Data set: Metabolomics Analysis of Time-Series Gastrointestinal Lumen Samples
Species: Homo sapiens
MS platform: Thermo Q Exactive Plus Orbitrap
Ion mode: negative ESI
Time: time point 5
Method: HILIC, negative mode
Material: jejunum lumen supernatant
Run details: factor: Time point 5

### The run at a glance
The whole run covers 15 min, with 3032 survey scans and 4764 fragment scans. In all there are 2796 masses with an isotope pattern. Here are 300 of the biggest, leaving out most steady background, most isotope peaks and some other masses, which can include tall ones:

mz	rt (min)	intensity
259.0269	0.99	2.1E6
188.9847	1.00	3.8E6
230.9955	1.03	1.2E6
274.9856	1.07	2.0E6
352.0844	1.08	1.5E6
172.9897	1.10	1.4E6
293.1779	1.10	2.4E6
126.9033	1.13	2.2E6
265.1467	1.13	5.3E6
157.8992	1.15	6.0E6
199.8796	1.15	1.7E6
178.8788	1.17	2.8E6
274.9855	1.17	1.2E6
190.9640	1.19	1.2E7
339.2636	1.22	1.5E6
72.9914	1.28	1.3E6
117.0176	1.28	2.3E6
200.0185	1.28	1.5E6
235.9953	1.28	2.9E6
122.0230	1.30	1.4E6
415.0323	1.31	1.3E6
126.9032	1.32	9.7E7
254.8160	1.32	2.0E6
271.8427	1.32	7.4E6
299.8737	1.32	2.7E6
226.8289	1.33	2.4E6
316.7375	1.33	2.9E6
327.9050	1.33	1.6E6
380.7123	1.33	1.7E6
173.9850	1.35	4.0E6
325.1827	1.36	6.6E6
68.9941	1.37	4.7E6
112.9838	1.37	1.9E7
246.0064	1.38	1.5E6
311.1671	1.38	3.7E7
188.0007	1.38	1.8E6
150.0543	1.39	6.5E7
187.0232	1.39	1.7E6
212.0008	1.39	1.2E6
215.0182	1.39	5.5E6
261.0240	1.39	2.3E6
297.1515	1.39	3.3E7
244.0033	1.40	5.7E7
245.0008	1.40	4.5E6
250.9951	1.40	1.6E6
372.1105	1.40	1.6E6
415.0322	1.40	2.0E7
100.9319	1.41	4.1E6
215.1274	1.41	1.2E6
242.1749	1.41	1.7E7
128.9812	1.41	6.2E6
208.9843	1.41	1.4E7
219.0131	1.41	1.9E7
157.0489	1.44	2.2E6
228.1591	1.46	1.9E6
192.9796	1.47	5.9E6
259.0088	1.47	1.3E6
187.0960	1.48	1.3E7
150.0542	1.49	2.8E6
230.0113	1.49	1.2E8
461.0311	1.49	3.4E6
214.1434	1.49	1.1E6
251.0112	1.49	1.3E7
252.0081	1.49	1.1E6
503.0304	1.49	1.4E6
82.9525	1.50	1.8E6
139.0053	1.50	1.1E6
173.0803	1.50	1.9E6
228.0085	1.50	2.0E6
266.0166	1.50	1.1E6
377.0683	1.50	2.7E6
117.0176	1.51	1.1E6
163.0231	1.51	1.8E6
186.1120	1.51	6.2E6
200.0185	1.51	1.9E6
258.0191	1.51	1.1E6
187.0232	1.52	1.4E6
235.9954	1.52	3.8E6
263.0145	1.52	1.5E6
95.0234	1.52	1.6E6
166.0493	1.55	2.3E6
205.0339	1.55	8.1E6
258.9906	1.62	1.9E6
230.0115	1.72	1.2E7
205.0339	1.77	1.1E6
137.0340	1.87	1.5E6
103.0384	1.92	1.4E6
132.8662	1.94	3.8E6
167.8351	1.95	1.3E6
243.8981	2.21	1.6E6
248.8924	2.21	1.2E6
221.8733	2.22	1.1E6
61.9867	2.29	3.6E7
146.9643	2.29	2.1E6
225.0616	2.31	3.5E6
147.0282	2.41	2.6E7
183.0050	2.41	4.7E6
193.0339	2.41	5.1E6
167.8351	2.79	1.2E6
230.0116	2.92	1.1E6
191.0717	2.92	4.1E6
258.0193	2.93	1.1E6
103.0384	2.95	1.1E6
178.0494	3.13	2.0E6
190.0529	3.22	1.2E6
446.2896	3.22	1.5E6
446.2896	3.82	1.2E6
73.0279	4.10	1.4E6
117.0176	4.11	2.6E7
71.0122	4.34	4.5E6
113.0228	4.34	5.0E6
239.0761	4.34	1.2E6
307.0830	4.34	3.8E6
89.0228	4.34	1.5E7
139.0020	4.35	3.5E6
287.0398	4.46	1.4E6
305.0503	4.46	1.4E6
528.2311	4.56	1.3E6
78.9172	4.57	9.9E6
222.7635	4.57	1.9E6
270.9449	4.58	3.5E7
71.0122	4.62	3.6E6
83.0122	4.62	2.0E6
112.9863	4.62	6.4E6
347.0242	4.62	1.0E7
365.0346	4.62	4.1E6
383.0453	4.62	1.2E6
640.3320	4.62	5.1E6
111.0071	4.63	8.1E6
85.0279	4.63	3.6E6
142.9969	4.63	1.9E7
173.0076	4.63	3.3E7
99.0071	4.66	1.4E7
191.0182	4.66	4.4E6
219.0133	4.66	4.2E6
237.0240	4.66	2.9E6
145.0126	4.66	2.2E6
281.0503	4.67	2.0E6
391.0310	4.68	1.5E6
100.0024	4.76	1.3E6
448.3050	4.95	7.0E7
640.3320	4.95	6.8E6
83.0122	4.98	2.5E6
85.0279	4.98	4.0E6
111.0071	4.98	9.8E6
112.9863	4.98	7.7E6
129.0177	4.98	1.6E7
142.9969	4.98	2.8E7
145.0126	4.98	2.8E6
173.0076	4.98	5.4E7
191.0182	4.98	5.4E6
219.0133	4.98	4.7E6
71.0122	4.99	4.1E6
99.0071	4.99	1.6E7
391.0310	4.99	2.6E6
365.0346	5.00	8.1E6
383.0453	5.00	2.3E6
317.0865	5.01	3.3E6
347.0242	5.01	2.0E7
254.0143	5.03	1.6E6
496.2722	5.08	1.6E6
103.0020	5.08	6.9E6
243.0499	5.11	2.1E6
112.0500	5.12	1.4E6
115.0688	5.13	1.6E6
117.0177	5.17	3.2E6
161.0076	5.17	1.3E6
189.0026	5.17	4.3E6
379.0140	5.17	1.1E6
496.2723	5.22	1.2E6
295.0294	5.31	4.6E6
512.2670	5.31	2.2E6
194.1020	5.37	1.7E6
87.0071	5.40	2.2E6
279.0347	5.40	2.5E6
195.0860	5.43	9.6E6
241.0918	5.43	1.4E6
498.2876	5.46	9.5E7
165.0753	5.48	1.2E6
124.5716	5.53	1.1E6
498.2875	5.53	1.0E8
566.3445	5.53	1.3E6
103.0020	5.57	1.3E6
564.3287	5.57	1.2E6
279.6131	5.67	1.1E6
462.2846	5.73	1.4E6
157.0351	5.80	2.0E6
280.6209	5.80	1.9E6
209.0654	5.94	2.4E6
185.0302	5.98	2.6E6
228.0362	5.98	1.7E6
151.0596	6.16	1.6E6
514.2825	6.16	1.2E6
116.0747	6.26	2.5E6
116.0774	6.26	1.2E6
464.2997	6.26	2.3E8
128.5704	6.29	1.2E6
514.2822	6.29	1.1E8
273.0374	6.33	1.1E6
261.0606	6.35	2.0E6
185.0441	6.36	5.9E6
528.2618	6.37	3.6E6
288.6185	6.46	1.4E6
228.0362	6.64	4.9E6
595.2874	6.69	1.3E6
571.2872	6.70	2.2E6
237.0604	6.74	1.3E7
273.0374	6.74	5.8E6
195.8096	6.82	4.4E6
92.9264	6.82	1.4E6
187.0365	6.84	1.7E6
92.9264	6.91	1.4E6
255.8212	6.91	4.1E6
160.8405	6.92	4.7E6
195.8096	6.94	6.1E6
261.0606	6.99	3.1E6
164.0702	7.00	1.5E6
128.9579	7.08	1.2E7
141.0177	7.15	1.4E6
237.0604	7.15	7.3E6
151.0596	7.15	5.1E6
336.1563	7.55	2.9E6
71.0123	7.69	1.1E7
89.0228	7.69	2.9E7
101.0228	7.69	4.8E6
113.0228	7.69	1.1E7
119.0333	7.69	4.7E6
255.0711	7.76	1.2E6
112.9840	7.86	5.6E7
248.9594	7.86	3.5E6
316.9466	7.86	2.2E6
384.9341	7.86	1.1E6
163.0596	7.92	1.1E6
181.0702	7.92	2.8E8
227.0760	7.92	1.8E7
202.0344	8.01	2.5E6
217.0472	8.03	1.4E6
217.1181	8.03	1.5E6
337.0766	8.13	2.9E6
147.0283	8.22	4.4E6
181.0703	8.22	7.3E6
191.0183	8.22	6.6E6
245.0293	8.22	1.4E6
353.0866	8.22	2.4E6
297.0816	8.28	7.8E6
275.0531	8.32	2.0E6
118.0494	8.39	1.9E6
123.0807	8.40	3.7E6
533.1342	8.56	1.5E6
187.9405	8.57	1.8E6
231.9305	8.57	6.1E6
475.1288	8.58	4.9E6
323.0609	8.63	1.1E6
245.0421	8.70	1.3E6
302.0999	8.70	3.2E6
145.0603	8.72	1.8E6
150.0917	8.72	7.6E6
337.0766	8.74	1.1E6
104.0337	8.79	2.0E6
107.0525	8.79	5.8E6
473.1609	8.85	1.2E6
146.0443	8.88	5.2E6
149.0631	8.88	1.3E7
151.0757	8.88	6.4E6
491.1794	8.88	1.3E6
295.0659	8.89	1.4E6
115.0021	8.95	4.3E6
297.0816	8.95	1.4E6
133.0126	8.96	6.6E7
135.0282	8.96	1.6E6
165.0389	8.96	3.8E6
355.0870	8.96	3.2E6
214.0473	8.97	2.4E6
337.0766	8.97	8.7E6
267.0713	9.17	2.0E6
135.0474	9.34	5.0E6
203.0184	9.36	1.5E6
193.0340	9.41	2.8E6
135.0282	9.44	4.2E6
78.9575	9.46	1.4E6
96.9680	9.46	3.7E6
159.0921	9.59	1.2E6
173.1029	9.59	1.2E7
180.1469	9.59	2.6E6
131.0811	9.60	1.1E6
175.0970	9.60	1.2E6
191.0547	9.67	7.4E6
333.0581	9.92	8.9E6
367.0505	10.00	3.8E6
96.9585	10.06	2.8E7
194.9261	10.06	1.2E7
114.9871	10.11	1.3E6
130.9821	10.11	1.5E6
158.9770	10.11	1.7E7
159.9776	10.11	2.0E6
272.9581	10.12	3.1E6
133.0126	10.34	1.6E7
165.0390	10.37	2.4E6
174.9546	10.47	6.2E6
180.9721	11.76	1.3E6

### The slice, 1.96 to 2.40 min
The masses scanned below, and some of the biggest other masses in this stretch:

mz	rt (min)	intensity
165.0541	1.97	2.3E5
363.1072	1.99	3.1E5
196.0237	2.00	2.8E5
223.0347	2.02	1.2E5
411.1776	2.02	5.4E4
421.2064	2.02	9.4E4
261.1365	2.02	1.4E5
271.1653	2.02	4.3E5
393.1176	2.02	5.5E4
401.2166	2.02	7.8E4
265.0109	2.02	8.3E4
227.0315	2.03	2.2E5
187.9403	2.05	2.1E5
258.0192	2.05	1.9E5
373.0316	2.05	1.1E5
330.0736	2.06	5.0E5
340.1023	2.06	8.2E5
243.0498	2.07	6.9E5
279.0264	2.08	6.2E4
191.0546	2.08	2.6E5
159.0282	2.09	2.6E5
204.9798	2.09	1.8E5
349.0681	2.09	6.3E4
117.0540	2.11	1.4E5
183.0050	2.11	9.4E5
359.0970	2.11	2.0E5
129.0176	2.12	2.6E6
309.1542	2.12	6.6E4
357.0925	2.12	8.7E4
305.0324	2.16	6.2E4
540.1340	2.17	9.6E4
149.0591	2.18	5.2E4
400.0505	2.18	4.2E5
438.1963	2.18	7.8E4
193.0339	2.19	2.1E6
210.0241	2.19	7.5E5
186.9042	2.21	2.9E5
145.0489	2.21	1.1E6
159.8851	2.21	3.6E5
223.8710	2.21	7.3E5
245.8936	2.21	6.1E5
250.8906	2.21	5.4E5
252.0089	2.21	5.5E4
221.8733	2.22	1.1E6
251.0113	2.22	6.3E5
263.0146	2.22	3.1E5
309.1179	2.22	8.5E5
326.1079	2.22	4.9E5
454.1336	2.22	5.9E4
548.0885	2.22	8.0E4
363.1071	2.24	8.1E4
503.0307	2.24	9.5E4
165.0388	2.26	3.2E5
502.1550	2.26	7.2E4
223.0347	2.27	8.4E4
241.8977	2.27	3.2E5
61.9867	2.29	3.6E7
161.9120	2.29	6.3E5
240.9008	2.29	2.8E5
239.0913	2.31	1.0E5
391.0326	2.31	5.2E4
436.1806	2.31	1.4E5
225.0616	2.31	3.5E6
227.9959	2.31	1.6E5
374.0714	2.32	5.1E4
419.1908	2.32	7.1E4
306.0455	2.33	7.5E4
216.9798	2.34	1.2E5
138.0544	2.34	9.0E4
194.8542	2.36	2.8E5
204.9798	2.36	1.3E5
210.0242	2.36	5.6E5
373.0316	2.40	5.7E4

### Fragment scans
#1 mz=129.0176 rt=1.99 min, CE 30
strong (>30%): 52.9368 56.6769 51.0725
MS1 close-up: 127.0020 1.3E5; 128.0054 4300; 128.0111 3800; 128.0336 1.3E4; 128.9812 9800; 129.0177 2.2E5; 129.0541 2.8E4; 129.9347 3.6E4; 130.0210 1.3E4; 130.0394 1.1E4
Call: Tentative composition C5H5O4-. This scan alone may not settle the call. Some main peaks are unassigned, so the spectrum may be mixed.

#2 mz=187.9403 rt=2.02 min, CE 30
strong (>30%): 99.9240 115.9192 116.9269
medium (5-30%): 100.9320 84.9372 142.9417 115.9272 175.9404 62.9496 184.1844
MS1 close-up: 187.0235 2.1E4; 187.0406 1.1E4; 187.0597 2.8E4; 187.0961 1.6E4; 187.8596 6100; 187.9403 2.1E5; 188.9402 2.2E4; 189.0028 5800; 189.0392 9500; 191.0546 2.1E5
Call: Reads as inorganic or metal-containing ion. Estimated probability 0.80.

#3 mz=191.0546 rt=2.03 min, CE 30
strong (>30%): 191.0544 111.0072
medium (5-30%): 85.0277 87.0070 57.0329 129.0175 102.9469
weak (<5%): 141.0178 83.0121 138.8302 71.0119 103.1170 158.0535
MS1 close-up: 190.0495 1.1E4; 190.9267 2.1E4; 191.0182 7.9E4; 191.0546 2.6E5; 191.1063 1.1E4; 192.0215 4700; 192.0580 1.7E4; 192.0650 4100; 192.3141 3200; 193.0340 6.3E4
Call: The ion is C7H11O6-. Estimated probability 1.00.
Peaks:
57.0329: C3H5O-
71.0119: C3H3O2-
83.0121: C4H3O2-
85.0277: C4H5O2-
87.0070: C3H3O3-
111.0072: C5H3O3-
129.0175: C5H5O4-
141.0178: C6H5O4-
191.0544: C7H11O6- (precursor)

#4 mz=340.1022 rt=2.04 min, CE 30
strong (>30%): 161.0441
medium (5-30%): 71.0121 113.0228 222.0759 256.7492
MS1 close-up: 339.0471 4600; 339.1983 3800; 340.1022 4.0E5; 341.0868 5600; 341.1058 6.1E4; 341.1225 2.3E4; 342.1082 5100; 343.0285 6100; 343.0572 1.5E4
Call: Likely Prulaurasin, N#CC(OC1OC(CO)C(O)C(O)C1O)c1ccccc1 or a close isomer (C14H17NO6, [M+HCOO]-). Estimated probability 0.84. Class: Organooxygen compounds.
Candidates, with the chance of each:
Prulaurasin, N#CC(OC1OC(CO)C(O)C(O)C1O)c1ccccc1 as [M+HCOO]-, p=48%
COc1ccc(C(C#N)OC2OC(CO)C(O)C(O)C2O)cc1O as [M-H]-, p=9%
N#CC(OC1C(CO)OC(O)C(O)C1O)c1ccccc1 as [M+HCOO]-, p=4%
[C-]#[N+]C(OC1OC(CO)C(O)C(O)C1O)c1ccccc1 as [M+HCOO]-, p=3%
not listed, p=36%
Peaks:
71.0121: C3H3O2-
113.0228: C5H5O3-
161.0441: C6H9O5-
222.0759: C11H12NO4-

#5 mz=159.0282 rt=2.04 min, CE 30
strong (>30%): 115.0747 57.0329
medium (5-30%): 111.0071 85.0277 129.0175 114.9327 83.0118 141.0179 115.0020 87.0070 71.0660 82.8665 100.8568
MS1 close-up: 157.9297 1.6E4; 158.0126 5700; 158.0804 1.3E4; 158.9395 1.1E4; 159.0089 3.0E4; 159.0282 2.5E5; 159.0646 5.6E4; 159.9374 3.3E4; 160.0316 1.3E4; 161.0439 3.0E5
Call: Tentative composition C6H7O5-. Estimated probability 0.89.
Peaks:
57.0329: C3H5O-
83.0118: C4H3O2-
85.0277: C4H5O2-
87.0070: C3H3O3-
111.0071: C5H3O3-
115.0020: C4H3O4-
129.0175: C5H5O4-
141.0179: C6H5O4-

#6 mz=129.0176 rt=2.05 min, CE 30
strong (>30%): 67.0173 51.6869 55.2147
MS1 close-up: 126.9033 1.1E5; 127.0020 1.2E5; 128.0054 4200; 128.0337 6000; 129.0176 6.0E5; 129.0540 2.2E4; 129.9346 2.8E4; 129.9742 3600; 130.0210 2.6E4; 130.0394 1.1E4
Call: The ion is C5H5O4-. This scan alone may not settle the call. Some main peaks are unassigned, so the spectrum may be mixed.

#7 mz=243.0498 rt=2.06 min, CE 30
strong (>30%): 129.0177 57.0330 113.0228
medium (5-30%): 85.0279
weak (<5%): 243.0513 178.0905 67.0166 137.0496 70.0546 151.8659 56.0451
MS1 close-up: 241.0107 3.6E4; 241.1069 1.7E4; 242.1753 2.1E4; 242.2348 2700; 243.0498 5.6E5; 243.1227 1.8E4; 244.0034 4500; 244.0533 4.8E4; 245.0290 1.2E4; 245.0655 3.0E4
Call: Tentative composition C10H11O7-. Estimated probability 0.68.
Peaks:
57.0330: C3H5O-
85.0279: C4H5O2-
113.0228: C5H5O3-
129.0177: C5H5O4-
243.0513: C10H11O7- (precursor)

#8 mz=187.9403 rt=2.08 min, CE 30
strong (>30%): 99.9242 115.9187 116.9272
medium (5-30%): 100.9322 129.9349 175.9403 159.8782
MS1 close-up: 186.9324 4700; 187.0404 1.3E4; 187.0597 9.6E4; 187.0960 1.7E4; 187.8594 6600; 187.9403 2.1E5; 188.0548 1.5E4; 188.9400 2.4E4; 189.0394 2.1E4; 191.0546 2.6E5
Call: Reads as inorganic or metal-containing ion. Estimated probability 0.80.

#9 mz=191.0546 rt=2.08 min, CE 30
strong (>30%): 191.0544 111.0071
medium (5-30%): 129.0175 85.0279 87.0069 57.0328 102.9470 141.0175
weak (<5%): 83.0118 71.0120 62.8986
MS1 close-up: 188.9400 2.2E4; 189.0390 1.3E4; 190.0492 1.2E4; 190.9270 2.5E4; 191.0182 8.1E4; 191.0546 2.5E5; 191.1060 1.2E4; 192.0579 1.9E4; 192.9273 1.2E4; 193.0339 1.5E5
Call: The ion is C7H11O6-. Estimated probability 1.00.
Peaks:
57.0328: C3H5O-
71.0120: C3H3O2-
83.0118: C4H3O2-
85.0279: C4H5O2-
87.0069: C3H3O3-
111.0071: C5H3O3-
129.0175: C5H5O4-
141.0175: C6H5O4-
191.0544: C7H11O6- (precursor)

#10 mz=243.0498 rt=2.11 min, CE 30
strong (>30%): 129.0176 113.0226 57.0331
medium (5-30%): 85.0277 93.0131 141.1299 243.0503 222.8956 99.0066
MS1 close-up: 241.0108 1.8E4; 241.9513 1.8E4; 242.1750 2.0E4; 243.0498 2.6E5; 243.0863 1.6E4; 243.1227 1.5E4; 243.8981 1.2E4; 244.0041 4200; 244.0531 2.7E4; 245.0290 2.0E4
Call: Tentative composition C10H11O7-. Estimated probability 0.68.
Peaks:
57.0331: C3H5O-
85.0277: C4H5O2-
99.0066: C4H3O3-
113.0226: C5H5O3-
129.0176: C5H5O4-
243.0503: C10H11O7- (precursor)

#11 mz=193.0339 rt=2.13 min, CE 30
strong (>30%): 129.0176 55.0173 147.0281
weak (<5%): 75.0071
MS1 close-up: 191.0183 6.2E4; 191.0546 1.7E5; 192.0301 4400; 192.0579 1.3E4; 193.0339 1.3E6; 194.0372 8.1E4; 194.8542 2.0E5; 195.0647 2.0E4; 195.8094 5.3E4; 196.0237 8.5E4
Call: The ion is C6H9O7-. Estimated probability 1.00.
Peaks:
55.0173: C3H3O-
129.0176: C5H5O4-
147.0281: C5H7O5-

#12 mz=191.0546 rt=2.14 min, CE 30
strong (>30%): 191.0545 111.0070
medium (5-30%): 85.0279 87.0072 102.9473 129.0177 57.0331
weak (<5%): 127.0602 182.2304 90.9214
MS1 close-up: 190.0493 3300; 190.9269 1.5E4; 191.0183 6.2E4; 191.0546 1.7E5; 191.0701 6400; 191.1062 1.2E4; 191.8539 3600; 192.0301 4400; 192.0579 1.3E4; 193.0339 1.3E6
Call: The ion is C7H11O6-. Estimated probability 1.00.
Peaks:
57.0331: C3H5O-
85.0279: C4H5O2-
87.0072: C3H3O3-
111.0070: C5H3O3-
129.0177: C5H5O4-
191.0545: C7H11O6- (precursor)

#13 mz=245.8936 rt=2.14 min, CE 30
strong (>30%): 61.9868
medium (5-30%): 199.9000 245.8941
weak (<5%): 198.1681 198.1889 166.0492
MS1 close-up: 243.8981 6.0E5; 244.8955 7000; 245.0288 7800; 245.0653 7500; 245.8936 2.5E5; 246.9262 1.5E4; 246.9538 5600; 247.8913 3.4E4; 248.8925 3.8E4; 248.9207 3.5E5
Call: Reads as inorganic or metal-containing ion. Estimated probability 0.65.

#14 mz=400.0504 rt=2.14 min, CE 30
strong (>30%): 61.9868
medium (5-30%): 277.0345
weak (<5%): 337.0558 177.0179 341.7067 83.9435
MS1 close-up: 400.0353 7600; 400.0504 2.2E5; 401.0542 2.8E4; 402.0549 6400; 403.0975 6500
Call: Tentative composition C15H14NO12-. Estimated probability 0.57.
Peaks:
277.0345: C13H9O7-

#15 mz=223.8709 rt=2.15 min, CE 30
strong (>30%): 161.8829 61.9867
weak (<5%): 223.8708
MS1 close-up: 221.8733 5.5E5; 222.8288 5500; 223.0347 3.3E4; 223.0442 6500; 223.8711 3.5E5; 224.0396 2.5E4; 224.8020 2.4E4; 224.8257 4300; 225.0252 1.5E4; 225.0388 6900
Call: Reads as inorganic or metal-containing ion. Estimated probability 0.65.

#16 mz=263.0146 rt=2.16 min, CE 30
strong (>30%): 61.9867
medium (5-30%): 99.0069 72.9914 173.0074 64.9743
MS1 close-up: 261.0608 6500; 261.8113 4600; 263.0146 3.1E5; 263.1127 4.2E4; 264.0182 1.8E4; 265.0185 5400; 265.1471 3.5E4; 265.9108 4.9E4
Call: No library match. Formula candidates: C7H7N2O9-, score 0.56; C8H11N2O4S2-, score 0.11. If C7H7N2O9-: assigned ions: 173.0074 C6H5O6-, 99.0069 C4H3O3-, 72.9914 C2HO3-.

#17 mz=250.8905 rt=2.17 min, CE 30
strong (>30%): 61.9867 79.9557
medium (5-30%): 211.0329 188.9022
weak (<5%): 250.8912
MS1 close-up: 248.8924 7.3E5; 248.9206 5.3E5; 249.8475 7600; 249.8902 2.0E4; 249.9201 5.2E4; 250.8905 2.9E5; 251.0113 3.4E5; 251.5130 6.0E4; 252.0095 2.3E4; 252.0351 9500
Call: Reads as inorganic or metal-containing ion. Estimated probability 0.80. The spectrum may be mixed.

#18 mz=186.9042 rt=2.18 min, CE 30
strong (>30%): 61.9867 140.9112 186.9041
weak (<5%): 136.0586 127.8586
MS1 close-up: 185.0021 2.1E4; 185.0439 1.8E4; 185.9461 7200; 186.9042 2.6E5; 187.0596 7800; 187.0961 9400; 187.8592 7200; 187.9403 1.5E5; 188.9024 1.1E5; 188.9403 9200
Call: Reads as inorganic or metal-containing ion. Estimated probability 0.65.

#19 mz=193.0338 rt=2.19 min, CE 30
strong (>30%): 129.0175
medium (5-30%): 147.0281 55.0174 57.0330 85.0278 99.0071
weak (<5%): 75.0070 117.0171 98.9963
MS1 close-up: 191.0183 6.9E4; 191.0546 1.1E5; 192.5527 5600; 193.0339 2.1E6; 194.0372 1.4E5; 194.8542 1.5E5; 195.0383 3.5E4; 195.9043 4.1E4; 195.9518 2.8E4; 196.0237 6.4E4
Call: The ion is C6H9O7-. Estimated probability 1.00.
Peaks:
55.0174: C3H3O-
57.0330: C3H5O-
85.0278: C4H5O2-
99.0071: C4H3O3-
129.0175: C5H5O4-
147.0281: C5H7O5-

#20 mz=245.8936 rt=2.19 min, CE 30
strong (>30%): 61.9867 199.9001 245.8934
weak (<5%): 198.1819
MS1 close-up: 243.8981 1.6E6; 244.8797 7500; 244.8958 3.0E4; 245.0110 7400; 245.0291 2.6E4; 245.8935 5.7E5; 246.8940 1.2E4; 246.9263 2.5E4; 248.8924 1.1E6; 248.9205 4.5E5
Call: Tentative composition C7H2BrClNO2-. This scan alone may not settle the call. Some main peaks are unassigned, so the spectrum may be mixed.

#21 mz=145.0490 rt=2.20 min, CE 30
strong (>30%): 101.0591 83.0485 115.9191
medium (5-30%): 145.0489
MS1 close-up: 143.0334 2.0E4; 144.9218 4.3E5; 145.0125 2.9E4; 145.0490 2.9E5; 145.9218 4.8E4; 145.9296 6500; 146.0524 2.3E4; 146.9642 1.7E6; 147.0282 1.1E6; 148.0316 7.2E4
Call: The ion is C6H9O4-. Estimated probability 1.00. Class: Fatty Acyls.
Peaks:
83.0485: C5H7O-
101.0591: C5H9O2-
145.0489: C6H9O4- (precursor)

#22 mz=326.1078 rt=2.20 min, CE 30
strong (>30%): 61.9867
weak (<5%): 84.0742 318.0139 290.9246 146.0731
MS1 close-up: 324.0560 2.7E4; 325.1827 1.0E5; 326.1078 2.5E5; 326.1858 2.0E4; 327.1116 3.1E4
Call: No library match. Formula candidates: C11H20NO10-, score 0.36.

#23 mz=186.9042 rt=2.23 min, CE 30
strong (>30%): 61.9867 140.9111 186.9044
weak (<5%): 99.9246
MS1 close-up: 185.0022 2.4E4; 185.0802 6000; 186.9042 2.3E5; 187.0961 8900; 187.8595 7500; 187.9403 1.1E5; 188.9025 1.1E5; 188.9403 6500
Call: Reads as inorganic or metal-containing ion. Estimated probability 0.80.

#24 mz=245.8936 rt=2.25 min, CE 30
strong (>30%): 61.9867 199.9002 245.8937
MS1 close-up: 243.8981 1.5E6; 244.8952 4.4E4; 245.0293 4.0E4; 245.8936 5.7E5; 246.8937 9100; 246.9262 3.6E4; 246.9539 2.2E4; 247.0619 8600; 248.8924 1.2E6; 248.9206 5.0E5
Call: Tentative composition C7H2BrClNO2-. This scan alone may not settle the call. Some main peaks are unassigned, so the spectrum may be mixed.

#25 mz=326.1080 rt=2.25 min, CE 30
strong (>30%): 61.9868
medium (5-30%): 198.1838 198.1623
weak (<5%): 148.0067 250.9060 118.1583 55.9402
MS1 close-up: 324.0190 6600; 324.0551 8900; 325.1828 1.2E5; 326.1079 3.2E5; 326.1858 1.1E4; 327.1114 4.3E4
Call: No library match. Formula candidates: C11H20NO10-, score 0.41.

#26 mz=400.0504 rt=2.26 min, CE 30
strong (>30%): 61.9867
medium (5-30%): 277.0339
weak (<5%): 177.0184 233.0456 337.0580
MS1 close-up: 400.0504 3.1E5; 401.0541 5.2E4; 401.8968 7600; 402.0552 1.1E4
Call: Tentative composition C15H14NO12-. Estimated probability 0.57.
Peaks:
277.0339: C13H9O7-

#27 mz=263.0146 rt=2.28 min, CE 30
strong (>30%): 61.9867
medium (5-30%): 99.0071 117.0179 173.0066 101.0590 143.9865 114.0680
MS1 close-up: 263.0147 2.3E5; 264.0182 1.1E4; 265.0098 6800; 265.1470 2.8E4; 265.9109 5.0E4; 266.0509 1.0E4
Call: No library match. Formula candidates: C8H11N2O4S2-, score 0.46.

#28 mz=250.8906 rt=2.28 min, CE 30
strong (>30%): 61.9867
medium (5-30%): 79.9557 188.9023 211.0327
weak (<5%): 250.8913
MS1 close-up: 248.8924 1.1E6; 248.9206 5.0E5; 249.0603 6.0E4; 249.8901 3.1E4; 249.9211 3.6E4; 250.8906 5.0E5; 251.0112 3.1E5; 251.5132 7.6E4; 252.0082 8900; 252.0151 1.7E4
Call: Reads as inorganic or metal-containing ion. Estimated probability 0.80.

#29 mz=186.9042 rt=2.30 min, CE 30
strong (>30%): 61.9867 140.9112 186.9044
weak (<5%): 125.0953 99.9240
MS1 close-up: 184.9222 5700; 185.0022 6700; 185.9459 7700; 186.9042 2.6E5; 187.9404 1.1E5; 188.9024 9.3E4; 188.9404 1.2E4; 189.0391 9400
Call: Reads as inorganic or metal-containing ion. Estimated probability 0.80.

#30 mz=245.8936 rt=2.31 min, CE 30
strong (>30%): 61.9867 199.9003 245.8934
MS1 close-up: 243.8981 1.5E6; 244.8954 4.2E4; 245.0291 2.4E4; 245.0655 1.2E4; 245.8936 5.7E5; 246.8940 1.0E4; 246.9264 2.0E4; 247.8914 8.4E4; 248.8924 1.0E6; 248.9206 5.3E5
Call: Tentative composition C7H2BrClNO2-. This scan alone may not settle the call. Some main peaks are unassigned, so the spectrum may be mixed.

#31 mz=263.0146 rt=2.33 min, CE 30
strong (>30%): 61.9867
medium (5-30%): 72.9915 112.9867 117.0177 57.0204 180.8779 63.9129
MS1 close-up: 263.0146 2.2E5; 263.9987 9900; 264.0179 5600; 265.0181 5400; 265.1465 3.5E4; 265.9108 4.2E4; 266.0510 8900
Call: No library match. Formula candidates: C7H7N2O9-, score 0.44; C8H11N2O4S2-, score 0.42. Small ions: 72.9915 C2HO3-.

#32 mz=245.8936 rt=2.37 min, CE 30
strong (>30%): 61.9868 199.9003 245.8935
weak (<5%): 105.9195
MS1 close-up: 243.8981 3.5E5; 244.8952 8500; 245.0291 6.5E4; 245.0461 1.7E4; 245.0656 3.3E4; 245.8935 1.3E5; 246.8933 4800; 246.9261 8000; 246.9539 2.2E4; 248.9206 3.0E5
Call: Tentative composition C7H2BrClNO2-. Some main peaks are unassigned, so the spectrum may be mixed.

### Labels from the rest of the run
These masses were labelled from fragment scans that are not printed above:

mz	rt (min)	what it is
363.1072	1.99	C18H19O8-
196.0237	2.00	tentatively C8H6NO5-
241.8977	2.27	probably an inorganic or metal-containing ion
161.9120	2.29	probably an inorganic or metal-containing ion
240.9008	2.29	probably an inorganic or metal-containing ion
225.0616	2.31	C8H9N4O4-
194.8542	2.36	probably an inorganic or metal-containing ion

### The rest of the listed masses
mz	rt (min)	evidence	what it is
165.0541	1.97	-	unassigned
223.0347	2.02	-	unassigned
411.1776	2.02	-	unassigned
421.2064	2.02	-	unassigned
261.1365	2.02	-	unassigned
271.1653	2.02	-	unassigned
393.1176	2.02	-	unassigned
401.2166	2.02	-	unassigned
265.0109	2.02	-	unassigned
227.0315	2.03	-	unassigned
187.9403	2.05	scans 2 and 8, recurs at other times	probably an inorganic or metal-containing ion (perhaps background, or a peak's tail)
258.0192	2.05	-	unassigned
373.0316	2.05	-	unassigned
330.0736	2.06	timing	probably [M+Cl]- of the molecule that gives 340.1023 (likely Prulaurasin or an isomer)
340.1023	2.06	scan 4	likely Prulaurasin or an isomer, C14H17NO6 [M+HCOO]-
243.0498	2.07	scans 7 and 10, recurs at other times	tentatively C10H11O7- (perhaps background, or a peak's tail)
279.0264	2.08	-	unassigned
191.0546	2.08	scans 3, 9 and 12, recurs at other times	C7H11O6- (perhaps background, or a peak's tail)
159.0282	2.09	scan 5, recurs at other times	tentatively C6H7O5- (perhaps background, or a peak's tail)
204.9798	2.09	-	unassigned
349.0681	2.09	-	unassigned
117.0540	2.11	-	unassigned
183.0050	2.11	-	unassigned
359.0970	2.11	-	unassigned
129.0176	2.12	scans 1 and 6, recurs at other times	tentatively C5H5O4- (the spectrum may be mixed) (perhaps background, or a peak's tail)
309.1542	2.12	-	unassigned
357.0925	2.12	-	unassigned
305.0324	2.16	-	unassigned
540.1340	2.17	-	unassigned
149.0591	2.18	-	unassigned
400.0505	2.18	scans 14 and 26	tentatively C15H14NO12-
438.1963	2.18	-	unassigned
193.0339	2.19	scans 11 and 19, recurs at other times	C6H9O7- (perhaps background, or a peak's tail)
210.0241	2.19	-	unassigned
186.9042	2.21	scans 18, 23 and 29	probably an inorganic or metal-containing ion
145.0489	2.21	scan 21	C6H9O4-
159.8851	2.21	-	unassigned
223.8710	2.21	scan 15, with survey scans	probably an isotope peak of 221.8733
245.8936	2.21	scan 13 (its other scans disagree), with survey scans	probably an isotope peak of 243.8981
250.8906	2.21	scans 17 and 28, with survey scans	probably an isotope peak of 248.8924
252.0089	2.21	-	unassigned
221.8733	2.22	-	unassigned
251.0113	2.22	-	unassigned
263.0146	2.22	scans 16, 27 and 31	unassigned
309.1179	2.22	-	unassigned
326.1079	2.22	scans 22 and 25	unassigned
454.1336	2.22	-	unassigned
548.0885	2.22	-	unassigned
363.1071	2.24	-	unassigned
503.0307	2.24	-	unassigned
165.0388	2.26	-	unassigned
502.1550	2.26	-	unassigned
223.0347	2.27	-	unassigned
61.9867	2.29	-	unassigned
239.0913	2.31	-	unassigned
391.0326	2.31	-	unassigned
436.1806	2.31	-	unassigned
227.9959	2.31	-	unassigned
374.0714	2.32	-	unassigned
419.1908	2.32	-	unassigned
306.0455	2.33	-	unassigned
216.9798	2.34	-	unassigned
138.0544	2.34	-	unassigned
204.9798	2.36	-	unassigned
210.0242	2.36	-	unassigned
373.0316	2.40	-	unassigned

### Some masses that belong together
- At 2.06 min, 2 masses probably come from one molecule, likely Prulaurasin or an isomer (C14H17NO6): 340.1023 [M+HCOO]- and 330.0736 [M+Cl]-.